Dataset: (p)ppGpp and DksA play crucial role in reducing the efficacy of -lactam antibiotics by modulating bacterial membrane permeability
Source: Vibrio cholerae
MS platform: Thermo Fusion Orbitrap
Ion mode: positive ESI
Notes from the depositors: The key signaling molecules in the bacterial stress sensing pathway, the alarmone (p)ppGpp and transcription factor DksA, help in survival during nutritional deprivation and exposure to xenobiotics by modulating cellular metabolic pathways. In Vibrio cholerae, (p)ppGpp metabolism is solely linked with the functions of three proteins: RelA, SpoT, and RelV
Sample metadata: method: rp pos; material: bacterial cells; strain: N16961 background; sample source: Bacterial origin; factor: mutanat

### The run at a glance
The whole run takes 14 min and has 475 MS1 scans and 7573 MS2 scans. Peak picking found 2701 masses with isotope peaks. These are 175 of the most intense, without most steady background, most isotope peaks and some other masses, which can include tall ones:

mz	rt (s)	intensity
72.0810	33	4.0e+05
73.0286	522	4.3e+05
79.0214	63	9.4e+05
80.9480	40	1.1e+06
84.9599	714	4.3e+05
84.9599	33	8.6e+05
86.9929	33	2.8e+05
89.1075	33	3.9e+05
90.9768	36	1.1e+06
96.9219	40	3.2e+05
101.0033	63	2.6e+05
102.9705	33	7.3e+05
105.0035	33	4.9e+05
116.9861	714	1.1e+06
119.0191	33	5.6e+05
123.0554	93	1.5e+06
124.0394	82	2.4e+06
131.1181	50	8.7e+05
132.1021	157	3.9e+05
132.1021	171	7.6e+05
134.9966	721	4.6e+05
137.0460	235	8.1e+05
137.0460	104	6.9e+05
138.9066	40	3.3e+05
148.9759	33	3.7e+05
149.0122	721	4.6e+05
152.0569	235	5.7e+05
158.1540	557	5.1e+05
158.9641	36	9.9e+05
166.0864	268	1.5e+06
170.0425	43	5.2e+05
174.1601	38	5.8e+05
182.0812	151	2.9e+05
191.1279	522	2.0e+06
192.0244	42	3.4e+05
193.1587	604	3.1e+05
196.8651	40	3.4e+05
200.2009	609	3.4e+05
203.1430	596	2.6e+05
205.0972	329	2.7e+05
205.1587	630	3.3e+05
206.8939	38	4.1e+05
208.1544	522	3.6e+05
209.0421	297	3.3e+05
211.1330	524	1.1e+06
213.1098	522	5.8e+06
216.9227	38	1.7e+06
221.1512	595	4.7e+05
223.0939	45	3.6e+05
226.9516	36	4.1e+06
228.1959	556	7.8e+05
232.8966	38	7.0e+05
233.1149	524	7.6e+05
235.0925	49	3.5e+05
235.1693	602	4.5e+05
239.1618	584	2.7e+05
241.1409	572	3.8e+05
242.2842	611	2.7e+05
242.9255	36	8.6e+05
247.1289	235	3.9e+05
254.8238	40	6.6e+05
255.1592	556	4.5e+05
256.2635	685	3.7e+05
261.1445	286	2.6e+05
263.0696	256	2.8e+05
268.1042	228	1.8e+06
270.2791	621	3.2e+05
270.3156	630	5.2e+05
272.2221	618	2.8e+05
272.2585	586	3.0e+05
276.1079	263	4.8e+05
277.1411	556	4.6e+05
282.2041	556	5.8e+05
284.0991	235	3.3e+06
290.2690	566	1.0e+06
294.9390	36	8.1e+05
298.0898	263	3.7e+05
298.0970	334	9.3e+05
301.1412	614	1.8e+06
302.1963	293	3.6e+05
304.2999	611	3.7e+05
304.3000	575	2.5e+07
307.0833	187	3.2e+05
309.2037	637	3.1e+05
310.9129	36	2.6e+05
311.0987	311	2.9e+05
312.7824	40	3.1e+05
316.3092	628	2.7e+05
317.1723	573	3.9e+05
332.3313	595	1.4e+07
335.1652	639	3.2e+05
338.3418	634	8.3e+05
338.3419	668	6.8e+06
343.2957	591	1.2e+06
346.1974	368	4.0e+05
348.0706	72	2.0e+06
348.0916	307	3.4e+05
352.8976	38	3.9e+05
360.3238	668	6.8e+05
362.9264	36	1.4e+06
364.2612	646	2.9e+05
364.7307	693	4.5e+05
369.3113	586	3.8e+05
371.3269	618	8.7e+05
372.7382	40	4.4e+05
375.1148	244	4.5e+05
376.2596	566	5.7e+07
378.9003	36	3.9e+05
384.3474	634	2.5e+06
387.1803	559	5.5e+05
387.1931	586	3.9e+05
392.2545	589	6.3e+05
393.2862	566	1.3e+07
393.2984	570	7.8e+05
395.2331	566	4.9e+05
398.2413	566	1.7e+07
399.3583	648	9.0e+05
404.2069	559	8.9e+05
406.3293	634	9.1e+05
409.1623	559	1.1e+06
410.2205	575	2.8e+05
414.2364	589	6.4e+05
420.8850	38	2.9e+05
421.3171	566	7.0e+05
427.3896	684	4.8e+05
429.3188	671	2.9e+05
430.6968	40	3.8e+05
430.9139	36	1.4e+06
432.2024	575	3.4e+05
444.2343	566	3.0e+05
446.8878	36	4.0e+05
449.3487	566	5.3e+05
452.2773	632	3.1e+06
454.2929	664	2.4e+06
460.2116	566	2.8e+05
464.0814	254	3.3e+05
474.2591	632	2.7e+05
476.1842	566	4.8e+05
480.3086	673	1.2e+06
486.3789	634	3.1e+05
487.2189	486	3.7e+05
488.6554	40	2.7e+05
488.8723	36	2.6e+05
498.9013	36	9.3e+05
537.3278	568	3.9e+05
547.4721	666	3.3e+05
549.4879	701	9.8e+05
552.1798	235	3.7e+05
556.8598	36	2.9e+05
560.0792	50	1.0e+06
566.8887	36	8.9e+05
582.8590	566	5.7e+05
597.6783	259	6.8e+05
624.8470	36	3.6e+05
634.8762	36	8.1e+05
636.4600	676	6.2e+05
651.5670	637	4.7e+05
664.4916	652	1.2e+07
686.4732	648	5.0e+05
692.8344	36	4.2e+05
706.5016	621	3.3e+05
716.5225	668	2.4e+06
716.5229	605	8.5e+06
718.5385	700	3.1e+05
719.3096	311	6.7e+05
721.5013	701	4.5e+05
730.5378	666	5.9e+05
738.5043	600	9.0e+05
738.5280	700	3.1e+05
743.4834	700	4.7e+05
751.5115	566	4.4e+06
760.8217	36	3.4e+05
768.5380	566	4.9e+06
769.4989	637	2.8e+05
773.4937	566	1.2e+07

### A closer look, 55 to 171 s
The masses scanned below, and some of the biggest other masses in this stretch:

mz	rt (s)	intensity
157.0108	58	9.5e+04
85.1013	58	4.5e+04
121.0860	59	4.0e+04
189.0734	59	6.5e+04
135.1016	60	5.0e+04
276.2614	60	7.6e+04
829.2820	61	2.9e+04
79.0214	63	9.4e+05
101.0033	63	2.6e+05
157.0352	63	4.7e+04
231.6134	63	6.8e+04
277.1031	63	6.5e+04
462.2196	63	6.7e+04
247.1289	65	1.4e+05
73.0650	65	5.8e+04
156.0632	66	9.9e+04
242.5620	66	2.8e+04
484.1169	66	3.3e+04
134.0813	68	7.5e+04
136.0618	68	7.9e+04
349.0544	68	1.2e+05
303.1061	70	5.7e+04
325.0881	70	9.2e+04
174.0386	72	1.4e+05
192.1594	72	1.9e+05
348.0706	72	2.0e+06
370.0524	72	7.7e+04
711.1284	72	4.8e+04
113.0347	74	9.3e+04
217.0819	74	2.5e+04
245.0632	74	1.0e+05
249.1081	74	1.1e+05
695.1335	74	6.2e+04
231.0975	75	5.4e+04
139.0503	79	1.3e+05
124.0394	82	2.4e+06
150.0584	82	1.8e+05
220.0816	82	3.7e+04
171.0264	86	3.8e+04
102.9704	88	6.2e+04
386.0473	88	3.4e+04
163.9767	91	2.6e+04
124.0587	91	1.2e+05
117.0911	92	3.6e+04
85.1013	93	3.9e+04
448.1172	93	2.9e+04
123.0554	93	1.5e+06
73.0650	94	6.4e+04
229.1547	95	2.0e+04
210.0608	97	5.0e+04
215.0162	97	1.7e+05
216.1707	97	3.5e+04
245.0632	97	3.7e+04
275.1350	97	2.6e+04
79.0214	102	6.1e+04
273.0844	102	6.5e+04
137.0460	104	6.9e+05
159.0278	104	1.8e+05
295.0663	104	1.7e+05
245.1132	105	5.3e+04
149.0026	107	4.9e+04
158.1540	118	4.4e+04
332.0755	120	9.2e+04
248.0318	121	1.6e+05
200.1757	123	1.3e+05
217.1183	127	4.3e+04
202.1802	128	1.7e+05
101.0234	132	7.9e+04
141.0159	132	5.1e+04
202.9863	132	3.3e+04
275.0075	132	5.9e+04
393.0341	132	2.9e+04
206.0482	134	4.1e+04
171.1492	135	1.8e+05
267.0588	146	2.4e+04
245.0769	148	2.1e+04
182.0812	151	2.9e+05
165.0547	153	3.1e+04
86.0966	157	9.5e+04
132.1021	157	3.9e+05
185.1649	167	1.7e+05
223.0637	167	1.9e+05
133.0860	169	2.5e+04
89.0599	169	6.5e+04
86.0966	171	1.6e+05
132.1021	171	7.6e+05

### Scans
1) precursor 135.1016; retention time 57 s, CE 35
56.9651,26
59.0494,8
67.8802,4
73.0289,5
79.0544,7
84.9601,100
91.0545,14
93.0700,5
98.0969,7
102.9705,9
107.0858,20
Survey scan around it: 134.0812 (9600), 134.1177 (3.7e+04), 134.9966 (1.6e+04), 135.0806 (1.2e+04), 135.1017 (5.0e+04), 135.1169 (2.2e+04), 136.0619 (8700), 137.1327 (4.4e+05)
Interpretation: Ion formula probably C6H15O3+. Much of the strong signal is not assigned to this ion. The spectrum may be mixed.

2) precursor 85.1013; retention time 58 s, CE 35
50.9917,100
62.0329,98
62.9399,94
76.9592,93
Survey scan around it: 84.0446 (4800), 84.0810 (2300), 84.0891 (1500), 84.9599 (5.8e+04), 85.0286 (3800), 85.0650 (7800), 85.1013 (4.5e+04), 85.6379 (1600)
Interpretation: Ion formula probably C6H13+. Much of the strong signal is not assigned to this ion. The spectrum may be mixed.

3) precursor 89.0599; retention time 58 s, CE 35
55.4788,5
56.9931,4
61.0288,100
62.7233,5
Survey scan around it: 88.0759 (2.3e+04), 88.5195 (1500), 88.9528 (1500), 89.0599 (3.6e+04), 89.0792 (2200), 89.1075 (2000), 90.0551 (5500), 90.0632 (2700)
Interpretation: The ion is C4H9O2+. A better scan would help confirm this.
Peak formulas, by exact mass:
  61.0288: C2H5O2+ (C2H4 lost)
Chance of each structure for C4H8O2 [M+H]+:
  Ethyl acetate, CCOC(C)=O 0.27
  not listed 0.73

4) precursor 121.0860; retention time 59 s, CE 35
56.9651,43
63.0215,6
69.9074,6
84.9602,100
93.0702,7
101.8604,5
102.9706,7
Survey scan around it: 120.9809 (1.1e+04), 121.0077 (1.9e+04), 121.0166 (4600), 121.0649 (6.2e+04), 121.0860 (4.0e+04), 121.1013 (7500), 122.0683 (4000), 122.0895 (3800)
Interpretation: Ion formula probably C5H13O3+. This ion alone may not settle the call. Much of the strong signal is not assigned to this ion. The spectrum may be mixed.

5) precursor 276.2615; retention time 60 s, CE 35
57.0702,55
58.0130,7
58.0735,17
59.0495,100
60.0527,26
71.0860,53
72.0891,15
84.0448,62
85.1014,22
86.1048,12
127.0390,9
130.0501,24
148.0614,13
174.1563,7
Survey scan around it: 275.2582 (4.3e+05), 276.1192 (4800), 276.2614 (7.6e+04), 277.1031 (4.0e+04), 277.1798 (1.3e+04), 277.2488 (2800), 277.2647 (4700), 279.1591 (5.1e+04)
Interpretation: Likely formula C16H34O3 ([M+H]+, ion C16H35O3+). What was isolated is the M+1 isotope of that ion.

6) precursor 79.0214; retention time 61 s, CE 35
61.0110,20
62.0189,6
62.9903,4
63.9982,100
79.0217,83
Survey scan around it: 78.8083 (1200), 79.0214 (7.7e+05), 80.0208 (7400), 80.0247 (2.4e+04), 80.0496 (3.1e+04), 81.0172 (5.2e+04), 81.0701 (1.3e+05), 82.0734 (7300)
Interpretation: C2H6OS, seen as [M+H]+; assigned to Dimethyl sulfoxide, C[S+](C)[O-].
Peak formulas, by exact mass:
  79.0217: C2H7OS+ precursor
  62.9903: CH3OS+ (CH4 lost)
  61.0110: C2H5S+ (H2O lost)
Chance of each structure for C2H6OS [M+H]+:
  Dimethyl sulfoxide, C[S+](C)[O-] 0.90
  not listed 0.10

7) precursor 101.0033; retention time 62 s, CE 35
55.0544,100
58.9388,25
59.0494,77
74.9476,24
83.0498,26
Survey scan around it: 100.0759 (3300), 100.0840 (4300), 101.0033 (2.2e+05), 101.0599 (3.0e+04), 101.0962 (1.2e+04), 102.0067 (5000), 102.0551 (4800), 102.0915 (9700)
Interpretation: Comes out with scan 6, and the two masses fit one molecule, C2H6OS, as [M+H]+ there and [M+Na]+ here. That would make the ion C2H6NaOS+.

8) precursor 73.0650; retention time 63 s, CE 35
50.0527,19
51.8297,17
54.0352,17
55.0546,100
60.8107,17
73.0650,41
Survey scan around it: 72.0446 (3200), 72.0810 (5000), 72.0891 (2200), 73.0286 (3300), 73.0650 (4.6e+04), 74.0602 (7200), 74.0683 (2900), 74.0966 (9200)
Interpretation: The ion is C4H9O+.
Peak formulas, by exact mass:
  73.0650: C4H9O+ precursor
  55.0546: C4H7+ (H2O lost)
Chance of each structure for C4H8O [M+H]+:
  2-methylpropanal, CC(C)C=O 0.35
  Butanone, CCC(C)=O 0.11
  Butanal, CCCC=O 0.08
  not listed 0.46

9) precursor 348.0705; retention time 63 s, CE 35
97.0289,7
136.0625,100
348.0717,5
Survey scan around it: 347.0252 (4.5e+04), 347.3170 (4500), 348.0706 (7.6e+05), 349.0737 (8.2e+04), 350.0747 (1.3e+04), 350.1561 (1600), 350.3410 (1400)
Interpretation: [M+H]+ of C10H14N5O7P; a weak lead is adenosine 5'-monophosphate, Nc1ncnc2c1ncn2C1OC(COP(=O)(O)O)C(O)C1O or something close to it. A better scan would help confirm this.
Peak formulas, by exact mass:
  348.0717: C10H15N5O7P+ precursor
  136.0625: C5H6N5+
  97.0289: C5H5O2+
Chance of each structure:
  adenosine 5'-monophosphate, Nc1ncnc2c1ncn2C1OC(COP(=O)(O)O)C(O)C1O as [M+H]+ 0.39
  2'-Adenylic acid, Nc1ncnc2c1ncn2C1OC(CO)C(O)C1OP(=O)(O)O as [M+H]+ 0.11
  3'-AMP, Nc1ncnc2c1ncn2C1OC(CO)C(OP(=O)(O)O)C1O as [M+H]+ 0.04
  Alpha-adenosine monophosphate, Nc1ncnc2ncn(C3OC(COP(=O)(O)O)C(O)C3O)c12 as [M+H]+ 0.03
  Nc1ncnc2c1ncn2C1OC(CO)C(O[P+](O)(O)O)C1O as [M]+ 0.03
  not listed 0.40

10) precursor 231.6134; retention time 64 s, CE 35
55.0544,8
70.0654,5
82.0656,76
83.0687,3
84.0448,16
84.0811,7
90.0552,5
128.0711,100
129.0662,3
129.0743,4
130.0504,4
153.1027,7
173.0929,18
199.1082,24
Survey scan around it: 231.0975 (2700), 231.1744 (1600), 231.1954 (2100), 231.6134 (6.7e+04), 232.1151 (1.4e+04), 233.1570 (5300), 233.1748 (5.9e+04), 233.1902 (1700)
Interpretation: Reads as multiply charged ion. This ion alone may not settle the call.

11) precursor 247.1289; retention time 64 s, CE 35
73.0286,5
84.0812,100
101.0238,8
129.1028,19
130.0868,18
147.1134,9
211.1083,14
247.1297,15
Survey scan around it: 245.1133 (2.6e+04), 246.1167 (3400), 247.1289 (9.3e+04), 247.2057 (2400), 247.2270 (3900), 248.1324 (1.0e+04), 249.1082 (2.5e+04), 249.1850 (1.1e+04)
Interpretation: Likely 6-amino-2-(3-carboxypropanoylamino)hexanoic acid, NCCCCC(NC(=O)CCC(=O)O)C(=O)O (C10H18N2O5, [M+H]+).
Peak formulas, by exact mass:
  247.1297: C10H19N2O5+ precursor
  211.1083: C10H15N2O3+ (2 H2O lost)
  147.1134: C6H15N2O2+ (*NC(CCCCN)C(=O)O)
  130.0868: C6H12NO2+ (*C(CCCCN)C(=O)O)
  129.1028: C6H13N2O+
  101.0238: C4H5O3+ (*C(=O)CCC(=O)O)
  84.0812: C5H10N+
  73.0286: C3H5O2+
Chance of each structure for C10H18N2O5 [M+H]+:
  6-amino-2-(3-carboxypropanoylamino)hexanoic acid, NCCCCC(NC(=O)CCC(=O)O)C(=O)O 0.71
  not listed 0.29

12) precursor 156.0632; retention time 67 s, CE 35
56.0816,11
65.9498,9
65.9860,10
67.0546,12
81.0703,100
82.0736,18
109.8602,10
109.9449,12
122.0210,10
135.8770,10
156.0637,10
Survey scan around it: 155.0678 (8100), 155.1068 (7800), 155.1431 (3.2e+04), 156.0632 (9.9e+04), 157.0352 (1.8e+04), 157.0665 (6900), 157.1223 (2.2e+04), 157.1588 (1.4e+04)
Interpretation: The ion is C5H11NNaO3+. This ion alone may not settle the call. Much of the strong signal is not assigned to this ion.

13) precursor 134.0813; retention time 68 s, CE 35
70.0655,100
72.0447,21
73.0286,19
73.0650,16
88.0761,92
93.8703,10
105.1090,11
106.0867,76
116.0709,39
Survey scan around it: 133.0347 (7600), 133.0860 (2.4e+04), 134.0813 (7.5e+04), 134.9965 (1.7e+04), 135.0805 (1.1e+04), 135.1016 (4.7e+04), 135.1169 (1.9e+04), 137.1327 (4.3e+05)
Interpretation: Putatively N,N-Bis(2-hydroxyethyl)formamide (C5H11NO3, [M+H]+): O=CN(CCO)CCO.
Peak formulas, by exact mass:
  116.0709: C5H10NO2+ (H2O lost)
  106.0867: C4H12NO2+ (CO lost)
  88.0761: C4H10NO+ (CH2O2 lost)
  72.0447: C3H6NO+ (C2H6O2 lost)
  70.0655: C4H8N+ (CH2O2 + H2O lost)

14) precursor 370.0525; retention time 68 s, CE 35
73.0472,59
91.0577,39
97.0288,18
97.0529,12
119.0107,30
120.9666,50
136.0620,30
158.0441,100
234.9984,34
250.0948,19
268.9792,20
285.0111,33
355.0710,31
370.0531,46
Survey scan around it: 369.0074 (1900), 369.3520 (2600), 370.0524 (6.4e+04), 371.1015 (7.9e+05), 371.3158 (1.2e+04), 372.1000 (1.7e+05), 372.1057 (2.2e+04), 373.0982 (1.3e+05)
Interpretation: Comes out with scan 9, and the two masses fit one molecule, C10H14N5O7P, as [M+H]+ there and [M+Na]+ here. Tentatively adenosine 5'-monophosphate, Nc1ncnc2c1ncn2C1OC(COP(=O)(O)O)C(O)C1O (C10H14N5O7P, [M+Na]+).

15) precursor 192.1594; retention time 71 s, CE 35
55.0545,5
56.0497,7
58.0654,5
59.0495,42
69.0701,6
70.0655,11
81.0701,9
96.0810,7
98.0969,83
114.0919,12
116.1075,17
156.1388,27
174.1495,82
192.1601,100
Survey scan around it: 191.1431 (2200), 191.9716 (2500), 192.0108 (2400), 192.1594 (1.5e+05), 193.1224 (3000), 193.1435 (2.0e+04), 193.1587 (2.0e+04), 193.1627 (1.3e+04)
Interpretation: C9H21NO3, seen as [M+H]+. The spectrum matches Triisopropanolamine, CC(O)CN(CC(C)O)CC(C)O (MSI level 2).
Peak formulas, by exact mass:
  192.1601: C9H22NO3+ precursor
  174.1495: C9H20NO2+ (H2O lost)
  156.1388: C9H18NO+ (2 H2O lost)
  116.1075: C6H14NO+ (C3H8O2 lost)
  114.0919: C6H12NO+
  98.0969: C6H12N+
  96.0810: C6H10N+
  81.0701: C6H9+
  70.0655: C4H8N+
  69.0701: C5H9+
  59.0495: C3H7O+
  58.0654: C3H8N+
  56.0497: C3H6N+
  55.0545: C4H7+

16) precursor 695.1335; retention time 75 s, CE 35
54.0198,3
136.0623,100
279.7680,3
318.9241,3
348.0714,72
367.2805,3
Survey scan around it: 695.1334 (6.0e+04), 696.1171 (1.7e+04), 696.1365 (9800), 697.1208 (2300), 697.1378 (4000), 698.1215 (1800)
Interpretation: Appears at about the same time as scan 9, and the two masses fit one molecule, C10H14N5O7P, as [M+H]+ there and [2M+H]+ here. So this ion is probably C20H29N10O14P2+.
Peak formulas, by exact mass:
  136.0623: C5H6N5+

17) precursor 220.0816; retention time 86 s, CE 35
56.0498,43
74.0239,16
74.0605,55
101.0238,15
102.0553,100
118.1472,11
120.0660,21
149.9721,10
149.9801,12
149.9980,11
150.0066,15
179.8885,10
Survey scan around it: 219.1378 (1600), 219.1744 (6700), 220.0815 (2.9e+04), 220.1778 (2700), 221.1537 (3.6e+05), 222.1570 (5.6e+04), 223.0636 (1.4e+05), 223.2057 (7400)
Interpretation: Level 3: C8H13NO6 | [M+H]+ | O-succinyl-homoserine or isomer | C(CC(=O)OCCC(N)C(=O)O)C(=O)O. (Organic acids and derivatives / Carboxylic acids and derivatives).
Peak formulas, by exact mass:
  120.0660: C4H10NO3+
  102.0553: C4H8NO2+
  101.0238: C4H5O3+
  74.0605: C3H8NO+
  74.0239: C2H4NO2+
  56.0498: C3H6N+

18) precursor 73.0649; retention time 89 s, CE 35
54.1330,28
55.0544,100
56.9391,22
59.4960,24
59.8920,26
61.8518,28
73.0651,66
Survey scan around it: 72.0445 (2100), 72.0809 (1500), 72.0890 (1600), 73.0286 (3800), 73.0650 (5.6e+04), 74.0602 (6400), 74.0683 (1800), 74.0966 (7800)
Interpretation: The ion is C4H9O+.

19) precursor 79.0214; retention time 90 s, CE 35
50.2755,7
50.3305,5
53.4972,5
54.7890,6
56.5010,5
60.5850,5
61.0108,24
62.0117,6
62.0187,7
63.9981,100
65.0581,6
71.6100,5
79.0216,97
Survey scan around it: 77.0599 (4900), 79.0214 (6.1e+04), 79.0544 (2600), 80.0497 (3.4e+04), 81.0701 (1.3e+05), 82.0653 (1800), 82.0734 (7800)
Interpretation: C2H6OS, seen as [M+H]+; assigned to Dimethyl sulfoxide, C[S+](C)[O-].
Peak formulas, by exact mass:
  79.0216: C2H7OS+ precursor
  61.0108: C2H5S+ (H2O lost)
Chance of each structure for C2H6OS [M+H]+:
  Dimethyl sulfoxide, C[S+](C)[O-] 0.90
  not listed 0.10

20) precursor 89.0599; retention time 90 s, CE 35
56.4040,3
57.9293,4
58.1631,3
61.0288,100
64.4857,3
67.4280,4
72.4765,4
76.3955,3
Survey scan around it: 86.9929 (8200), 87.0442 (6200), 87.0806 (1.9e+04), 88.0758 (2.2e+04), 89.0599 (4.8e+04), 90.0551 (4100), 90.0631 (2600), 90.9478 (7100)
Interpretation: Likely formula C4H8O2 ([M+H]+, ion C4H9O2+). A better scan would help confirm this.
Peak formulas, by exact mass:
  61.0288: C2H5O2+ (C2H4 lost)
Chance of each structure for C4H8O2 [M+H]+:
  Ethyl acetate, CCOC(C)=O 0.45
  Isopropyl formate, CC(C)OC=O 0.10
  1,3-Dioxane, C1COCOC1 0.04
  not listed 0.41

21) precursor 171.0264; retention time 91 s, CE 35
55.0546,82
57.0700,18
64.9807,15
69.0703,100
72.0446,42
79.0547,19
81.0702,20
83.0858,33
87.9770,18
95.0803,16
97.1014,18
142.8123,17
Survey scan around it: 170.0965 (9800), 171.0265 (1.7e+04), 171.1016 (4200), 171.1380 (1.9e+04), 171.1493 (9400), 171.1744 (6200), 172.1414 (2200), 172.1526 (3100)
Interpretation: No annotation. The spectrum may be mixed.

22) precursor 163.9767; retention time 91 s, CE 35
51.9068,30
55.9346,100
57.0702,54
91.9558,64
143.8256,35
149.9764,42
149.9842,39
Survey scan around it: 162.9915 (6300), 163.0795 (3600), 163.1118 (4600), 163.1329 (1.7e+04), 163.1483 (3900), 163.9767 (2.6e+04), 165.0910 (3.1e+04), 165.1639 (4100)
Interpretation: Reads as inorganic or metal-containing ion.

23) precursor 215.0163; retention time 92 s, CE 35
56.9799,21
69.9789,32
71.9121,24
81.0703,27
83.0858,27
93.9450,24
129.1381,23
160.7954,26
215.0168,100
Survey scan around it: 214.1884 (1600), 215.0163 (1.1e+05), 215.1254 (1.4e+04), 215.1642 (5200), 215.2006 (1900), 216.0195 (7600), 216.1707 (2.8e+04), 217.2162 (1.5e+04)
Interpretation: Reads as inorganic or metal-containing ion.

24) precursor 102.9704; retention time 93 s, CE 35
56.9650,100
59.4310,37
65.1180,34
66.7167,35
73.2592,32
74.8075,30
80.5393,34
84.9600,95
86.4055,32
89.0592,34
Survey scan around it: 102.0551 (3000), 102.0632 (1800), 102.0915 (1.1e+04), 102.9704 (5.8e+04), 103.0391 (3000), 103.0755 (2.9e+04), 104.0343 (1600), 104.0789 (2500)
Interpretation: Reads as inorganic or metal-containing ion. A better scan would help confirm this.

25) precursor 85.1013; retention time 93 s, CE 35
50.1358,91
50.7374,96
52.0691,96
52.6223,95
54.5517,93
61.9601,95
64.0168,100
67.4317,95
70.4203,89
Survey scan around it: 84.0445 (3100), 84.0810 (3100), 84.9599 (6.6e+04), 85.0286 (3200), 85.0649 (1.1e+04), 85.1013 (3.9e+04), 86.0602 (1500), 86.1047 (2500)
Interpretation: Ion formula probably C6H13+. Much of the strong signal is not assigned to this ion. The spectrum may be mixed.

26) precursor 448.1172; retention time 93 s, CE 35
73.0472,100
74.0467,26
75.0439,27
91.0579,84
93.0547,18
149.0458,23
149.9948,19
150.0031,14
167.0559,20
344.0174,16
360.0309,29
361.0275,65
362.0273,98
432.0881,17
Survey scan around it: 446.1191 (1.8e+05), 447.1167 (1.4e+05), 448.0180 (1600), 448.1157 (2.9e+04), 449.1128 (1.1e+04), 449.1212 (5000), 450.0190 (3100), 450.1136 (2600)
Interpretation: Reads as metal adduct ion.

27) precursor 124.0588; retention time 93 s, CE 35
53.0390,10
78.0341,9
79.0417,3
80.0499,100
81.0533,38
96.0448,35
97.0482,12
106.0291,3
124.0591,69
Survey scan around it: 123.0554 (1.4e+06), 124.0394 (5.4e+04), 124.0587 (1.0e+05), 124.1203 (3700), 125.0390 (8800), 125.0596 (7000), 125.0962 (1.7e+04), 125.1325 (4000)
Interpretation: Likely Nicotinamide, NC(=O)c1cccnc1 (C6H6N2O, [M+H]+). What was isolated is the M+1 isotope of that ion.

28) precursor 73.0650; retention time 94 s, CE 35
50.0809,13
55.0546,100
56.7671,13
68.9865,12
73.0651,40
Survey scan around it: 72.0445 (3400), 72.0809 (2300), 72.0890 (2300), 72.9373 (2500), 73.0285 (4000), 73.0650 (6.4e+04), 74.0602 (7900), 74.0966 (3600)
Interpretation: The ion is C4H9O+.
Peak formulas, by exact mass:
  73.0651: C4H9O+ precursor
  55.0546: C4H7+ (H2O lost)
Chance of each structure for C4H8O [M+H]+:
  2-methylpropanal, CC(C)C=O 0.37
  Butanone, CCC(C)=O 0.11
  Butanal, CCCC=O 0.08
  not listed 0.44

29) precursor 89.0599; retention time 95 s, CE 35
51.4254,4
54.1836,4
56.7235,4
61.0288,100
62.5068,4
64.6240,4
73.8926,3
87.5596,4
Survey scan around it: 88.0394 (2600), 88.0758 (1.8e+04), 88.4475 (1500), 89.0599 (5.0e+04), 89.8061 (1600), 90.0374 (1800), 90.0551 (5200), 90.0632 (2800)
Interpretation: Likely formula C4H8O2 ([M+H]+, ion C4H9O2+). A better scan would help confirm this.
Peak formulas, by exact mass:
  61.0288: C2H5O2+ (C2H4 lost)
Chance of each structure for C4H8O2 [M+H]+:
  Ethyl acetate, CCOC(C)=O 0.49
  Isopropyl formate, CC(C)OC=O 0.10
  1,3-Dioxane, C1COCOC1 0.03
  not listed 0.38

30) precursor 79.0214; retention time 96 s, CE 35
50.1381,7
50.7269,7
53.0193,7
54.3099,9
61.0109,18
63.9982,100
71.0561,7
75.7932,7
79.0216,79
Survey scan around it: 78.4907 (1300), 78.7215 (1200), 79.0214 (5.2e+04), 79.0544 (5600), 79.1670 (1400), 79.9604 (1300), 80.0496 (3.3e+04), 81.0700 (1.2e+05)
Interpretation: Tentatively Dimethyl sulfoxide, C[S+](C)[O-] (C2H6OS, [M+H]+).
Peak formulas, by exact mass:
  79.0216: C2H7OS+ precursor
  61.0109: C2H5S+ (H2O lost)
Chance of each structure for C2H6OS [M+H]+:
  Dimethyl sulfoxide, C[S+](C)[O-] 0.62
  2-Mercaptoethanol, OCCS 0.14
  not listed 0.24

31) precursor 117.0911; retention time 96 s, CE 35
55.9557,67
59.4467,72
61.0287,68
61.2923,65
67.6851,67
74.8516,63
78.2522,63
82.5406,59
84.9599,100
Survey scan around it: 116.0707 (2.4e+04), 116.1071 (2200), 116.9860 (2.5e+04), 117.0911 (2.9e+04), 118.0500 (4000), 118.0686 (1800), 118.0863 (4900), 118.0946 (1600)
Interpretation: Likely formula C6H12O2 ([M+H]+, ion C6H13O2+). Much of the strong signal is not assigned to this ion. The spectrum may be mixed.

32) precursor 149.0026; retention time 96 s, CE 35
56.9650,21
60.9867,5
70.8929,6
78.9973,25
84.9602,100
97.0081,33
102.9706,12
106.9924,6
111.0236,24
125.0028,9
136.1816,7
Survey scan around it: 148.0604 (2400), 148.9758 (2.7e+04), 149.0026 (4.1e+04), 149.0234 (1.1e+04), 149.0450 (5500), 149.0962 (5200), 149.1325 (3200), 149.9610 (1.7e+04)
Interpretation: Likely calcium adduct ion: CaC5H5N2O+. The spectrum may be mixed.

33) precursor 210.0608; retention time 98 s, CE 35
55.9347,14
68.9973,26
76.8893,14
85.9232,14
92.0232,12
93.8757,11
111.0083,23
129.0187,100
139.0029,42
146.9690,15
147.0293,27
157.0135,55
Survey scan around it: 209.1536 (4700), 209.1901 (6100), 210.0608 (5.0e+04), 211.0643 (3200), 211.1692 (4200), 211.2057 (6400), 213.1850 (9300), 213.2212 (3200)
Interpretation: Likely Citric acid, O=C(O)CC(O)(CC(=O)O)C(=O)O (C6H8O7, [M+NH4]+). Class: Carboxylic acids and derivatives.
Peak formulas, by exact mass:
  157.0135: C6H5O5+ (2 H2O + NH3 lost)
  147.0293: C5H7O5+ (CH5NO2 lost)
  129.0187: C5H5O4+
  111.0083: C5H3O3+
  68.9973: C3HO2+
Chance of each structure for C6H8O7 [M+NH4]+:
  Citric acid, O=C(O)CC(O)(CC(=O)O)C(=O)O 0.81
  not listed 0.19

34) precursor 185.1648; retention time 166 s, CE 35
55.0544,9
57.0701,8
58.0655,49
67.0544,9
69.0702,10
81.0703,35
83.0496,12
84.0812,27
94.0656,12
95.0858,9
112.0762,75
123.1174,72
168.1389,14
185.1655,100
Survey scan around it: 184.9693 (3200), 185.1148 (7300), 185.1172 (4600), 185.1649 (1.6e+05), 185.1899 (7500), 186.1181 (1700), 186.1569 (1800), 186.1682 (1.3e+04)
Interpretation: The ion is C10H21N2O+.
Peak formulas, by exact mass:
  185.1655: C10H21N2O+ precursor
  168.1389: C10H18NO+ (NH3 lost)
  123.1174: C9H15+ (CH6N2O lost)
  112.0762: C6H10NO+ (C4H11N lost)
  95.0858: C7H11+ (C3H10N2O lost)
  94.0656: C6H8N+
  84.0812: C5H10N+
  83.0496: C5H7O+
  81.0703: C6H9+
  69.0702: C5H9+
  67.0544: C5H7+
  58.0655: C3H8N+
  57.0701: C4H9+
  55.0544: C4H7+

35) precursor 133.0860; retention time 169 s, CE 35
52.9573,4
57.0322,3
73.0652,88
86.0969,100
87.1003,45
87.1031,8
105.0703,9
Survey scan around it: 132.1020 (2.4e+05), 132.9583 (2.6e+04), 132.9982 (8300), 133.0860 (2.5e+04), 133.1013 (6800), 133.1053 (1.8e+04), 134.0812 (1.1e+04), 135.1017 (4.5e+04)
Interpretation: Losses from the precursor: C2H4O2 to 73.0652. Low-mass fragments fit 73.0652 C4H9O+. The spectrum may be mixed.

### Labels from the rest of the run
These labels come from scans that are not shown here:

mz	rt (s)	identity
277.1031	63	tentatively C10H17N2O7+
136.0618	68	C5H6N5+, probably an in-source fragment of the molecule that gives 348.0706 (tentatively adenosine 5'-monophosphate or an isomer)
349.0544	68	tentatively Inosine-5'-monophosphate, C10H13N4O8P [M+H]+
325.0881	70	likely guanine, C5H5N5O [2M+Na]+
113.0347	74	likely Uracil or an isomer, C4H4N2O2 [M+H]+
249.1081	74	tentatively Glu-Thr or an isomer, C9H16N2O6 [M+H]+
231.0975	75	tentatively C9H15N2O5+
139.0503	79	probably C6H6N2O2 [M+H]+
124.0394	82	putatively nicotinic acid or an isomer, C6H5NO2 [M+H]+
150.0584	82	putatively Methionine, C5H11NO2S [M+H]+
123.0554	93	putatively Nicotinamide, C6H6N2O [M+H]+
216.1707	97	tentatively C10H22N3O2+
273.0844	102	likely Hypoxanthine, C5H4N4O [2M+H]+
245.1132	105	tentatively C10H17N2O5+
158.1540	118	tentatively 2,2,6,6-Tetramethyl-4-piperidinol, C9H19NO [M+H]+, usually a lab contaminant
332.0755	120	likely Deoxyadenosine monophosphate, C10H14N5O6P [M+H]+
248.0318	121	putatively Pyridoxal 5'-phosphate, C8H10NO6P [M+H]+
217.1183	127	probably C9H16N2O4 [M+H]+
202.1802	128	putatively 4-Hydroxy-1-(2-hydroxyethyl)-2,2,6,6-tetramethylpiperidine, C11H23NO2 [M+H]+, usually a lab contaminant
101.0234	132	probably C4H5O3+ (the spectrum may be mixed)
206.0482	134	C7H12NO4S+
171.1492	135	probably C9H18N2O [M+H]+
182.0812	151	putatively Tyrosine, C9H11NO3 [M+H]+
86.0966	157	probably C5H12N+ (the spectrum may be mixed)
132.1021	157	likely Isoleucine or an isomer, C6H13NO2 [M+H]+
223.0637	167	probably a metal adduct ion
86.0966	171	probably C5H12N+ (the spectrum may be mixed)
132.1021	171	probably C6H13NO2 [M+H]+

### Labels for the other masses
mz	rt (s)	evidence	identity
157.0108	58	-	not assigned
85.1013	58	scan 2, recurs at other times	tentatively C6H13+ (the spectrum may be mixed) (perhaps background, or a peak's tail)
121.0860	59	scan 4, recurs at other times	tentatively C5H13O3+ (the spectrum may be mixed) (perhaps background, or a peak's tail)
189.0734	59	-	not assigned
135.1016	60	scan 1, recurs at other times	tentatively C6H15O3+ (the spectrum may be mixed) (perhaps background, or a peak's tail)
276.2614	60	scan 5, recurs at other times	perhaps an isotope peak of C16H35O3+ (perhaps background, or a peak's tail)
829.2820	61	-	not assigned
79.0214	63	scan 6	Dimethyl sulfoxide, C2H6OS [M+H]+, usually a lab contaminant
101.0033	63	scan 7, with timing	probably [M+Na]+ of the molecule that gives 79.0214 (Dimethyl sulfoxide), usually a lab contaminant
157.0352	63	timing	probably [2M+H]+ of the molecule that gives 79.0214 (Dimethyl sulfoxide), usually a lab contaminant
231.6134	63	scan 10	probably a multiply charged ion
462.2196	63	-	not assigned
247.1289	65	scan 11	likely 6-amino-2-(3-carboxypropanoylamino)hexanoic acid, C10H18N2O5 [M+H]+
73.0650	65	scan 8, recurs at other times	C4H9O+ (perhaps background, or a peak's tail)
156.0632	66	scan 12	probably C5H11NNaO3+ (the spectrum may be mixed)
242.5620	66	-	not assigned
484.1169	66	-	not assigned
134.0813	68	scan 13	putatively N,N-Bis(2-hydroxyethyl)formamide, C5H11NO3 [M+H]+, usually a lab contaminant
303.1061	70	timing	probably [2M+H]+ of the molecule that gives 325.0881 (likely guanine)
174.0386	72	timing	probably [M+Na]+ of the molecule that gives 325.0881 (likely guanine)
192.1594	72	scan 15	putatively Triisopropanolamine, C9H21NO3 [M+H]+, usually a lab contaminant
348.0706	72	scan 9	tentatively adenosine 5'-monophosphate or an isomer, C10H14N5O7P [M+H]+
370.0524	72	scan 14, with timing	probably [M+Na]+ of the molecule that gives 348.0706 (tentatively adenosine 5'-monophosphate or an isomer)
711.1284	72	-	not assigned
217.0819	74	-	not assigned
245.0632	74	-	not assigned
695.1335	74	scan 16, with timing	probably [2M+H]+ of the molecule that gives 348.0706 (tentatively adenosine 5'-monophosphate or an isomer)
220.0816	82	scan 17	tentatively O-succinyl-homoserine or an isomer, C8H13NO6 [M+H]+
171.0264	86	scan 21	not assigned
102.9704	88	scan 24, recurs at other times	probably an inorganic or metal-containing ion (perhaps background, or a peak's tail)
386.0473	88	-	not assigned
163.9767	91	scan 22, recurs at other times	probably an inorganic or metal-containing ion (perhaps background, or a peak's tail)
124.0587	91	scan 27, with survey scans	probably an isotope peak of 123.0554
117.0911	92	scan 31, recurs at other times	probably C6H12O2 [M+H]+ (the spectrum may be mixed) (perhaps background, or a peak's tail)
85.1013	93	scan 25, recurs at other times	tentatively C6H13+ (the spectrum may be mixed) (perhaps background, or a peak's tail)
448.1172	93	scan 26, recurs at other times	probably a metal adduct ion (perhaps background, or a peak's tail)
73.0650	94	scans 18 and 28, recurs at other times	probably C4H9O+ (perhaps background, or a peak's tail)
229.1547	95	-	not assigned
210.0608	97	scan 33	likely Citric acid, C6H8O7 [M+NH4]+
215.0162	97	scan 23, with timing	probably [M+Na]+ of the molecule that gives 210.0608 (likely Citric acid)
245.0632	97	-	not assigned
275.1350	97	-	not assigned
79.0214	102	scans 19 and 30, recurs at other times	Dimethyl sulfoxide, C2H6OS [M+H]+, usually a lab contaminant (perhaps background, or a peak's tail)
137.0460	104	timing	probably [M+H]+ of the molecule that gives 273.0844 (likely Hypoxanthine)
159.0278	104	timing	probably [M+Na]+ of the molecule that gives 273.0844 (likely Hypoxanthine)
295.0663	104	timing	probably [2M+Na]+ of the molecule that gives 273.0844 (likely Hypoxanthine)
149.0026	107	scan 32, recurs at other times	probably a calcium adduct ion (perhaps background, or a peak's tail)
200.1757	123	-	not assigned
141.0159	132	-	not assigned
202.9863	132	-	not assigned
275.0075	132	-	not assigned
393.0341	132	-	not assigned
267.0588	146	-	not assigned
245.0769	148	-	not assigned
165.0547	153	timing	probably [M+H-NH3]+ of the molecule that gives 182.0812 (putatively Tyrosine)
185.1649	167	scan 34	C10H21N2O+
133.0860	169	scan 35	not assigned
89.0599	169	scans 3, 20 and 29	probably C4H8O2 [M+H]+

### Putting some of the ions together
- At 63 s, 3 masses probably come from one molecule, Dimethyl sulfoxide (C2H6OS), usually a lab contaminant: 79.0214 [M+H]+, 101.0033 [M+Na]+ and 157.0352 [2M+H]+.
- At 70 s, 3 masses probably come from one molecule, likely guanine (C5H5N5O): 325.0881 [2M+Na]+, 174.0386 [M+Na]+ and 303.1061 [2M+H]+.
- At 72 s, 4 masses probably come from one molecule, tentatively adenosine 5'-monophosphate or an isomer (C10H14N5O7P): 348.0706 [M+H]+, 370.0524 [M+Na]+, 695.1335 [2M+H]+ and 136.0618 fragment.
- At 97 s, 2 masses probably come from one molecule, likely Citric acid (C6H8O7): 210.0608 [M+NH4]+ and 215.0162 [M+Na]+.
- At 102 s, 4 masses probably come from one molecule, likely Hypoxanthine (C5H4N4O): 273.0844 [2M+H]+, 137.0460 [M+H]+, 159.0278 [M+Na]+ and 295.0663 [2M+Na]+.
- At 151 s, 2 masses probably come from one molecule, putatively Tyrosine (C9H11NO3): 182.0812 [M+H]+ and 165.0547 [M+H-NH3]+.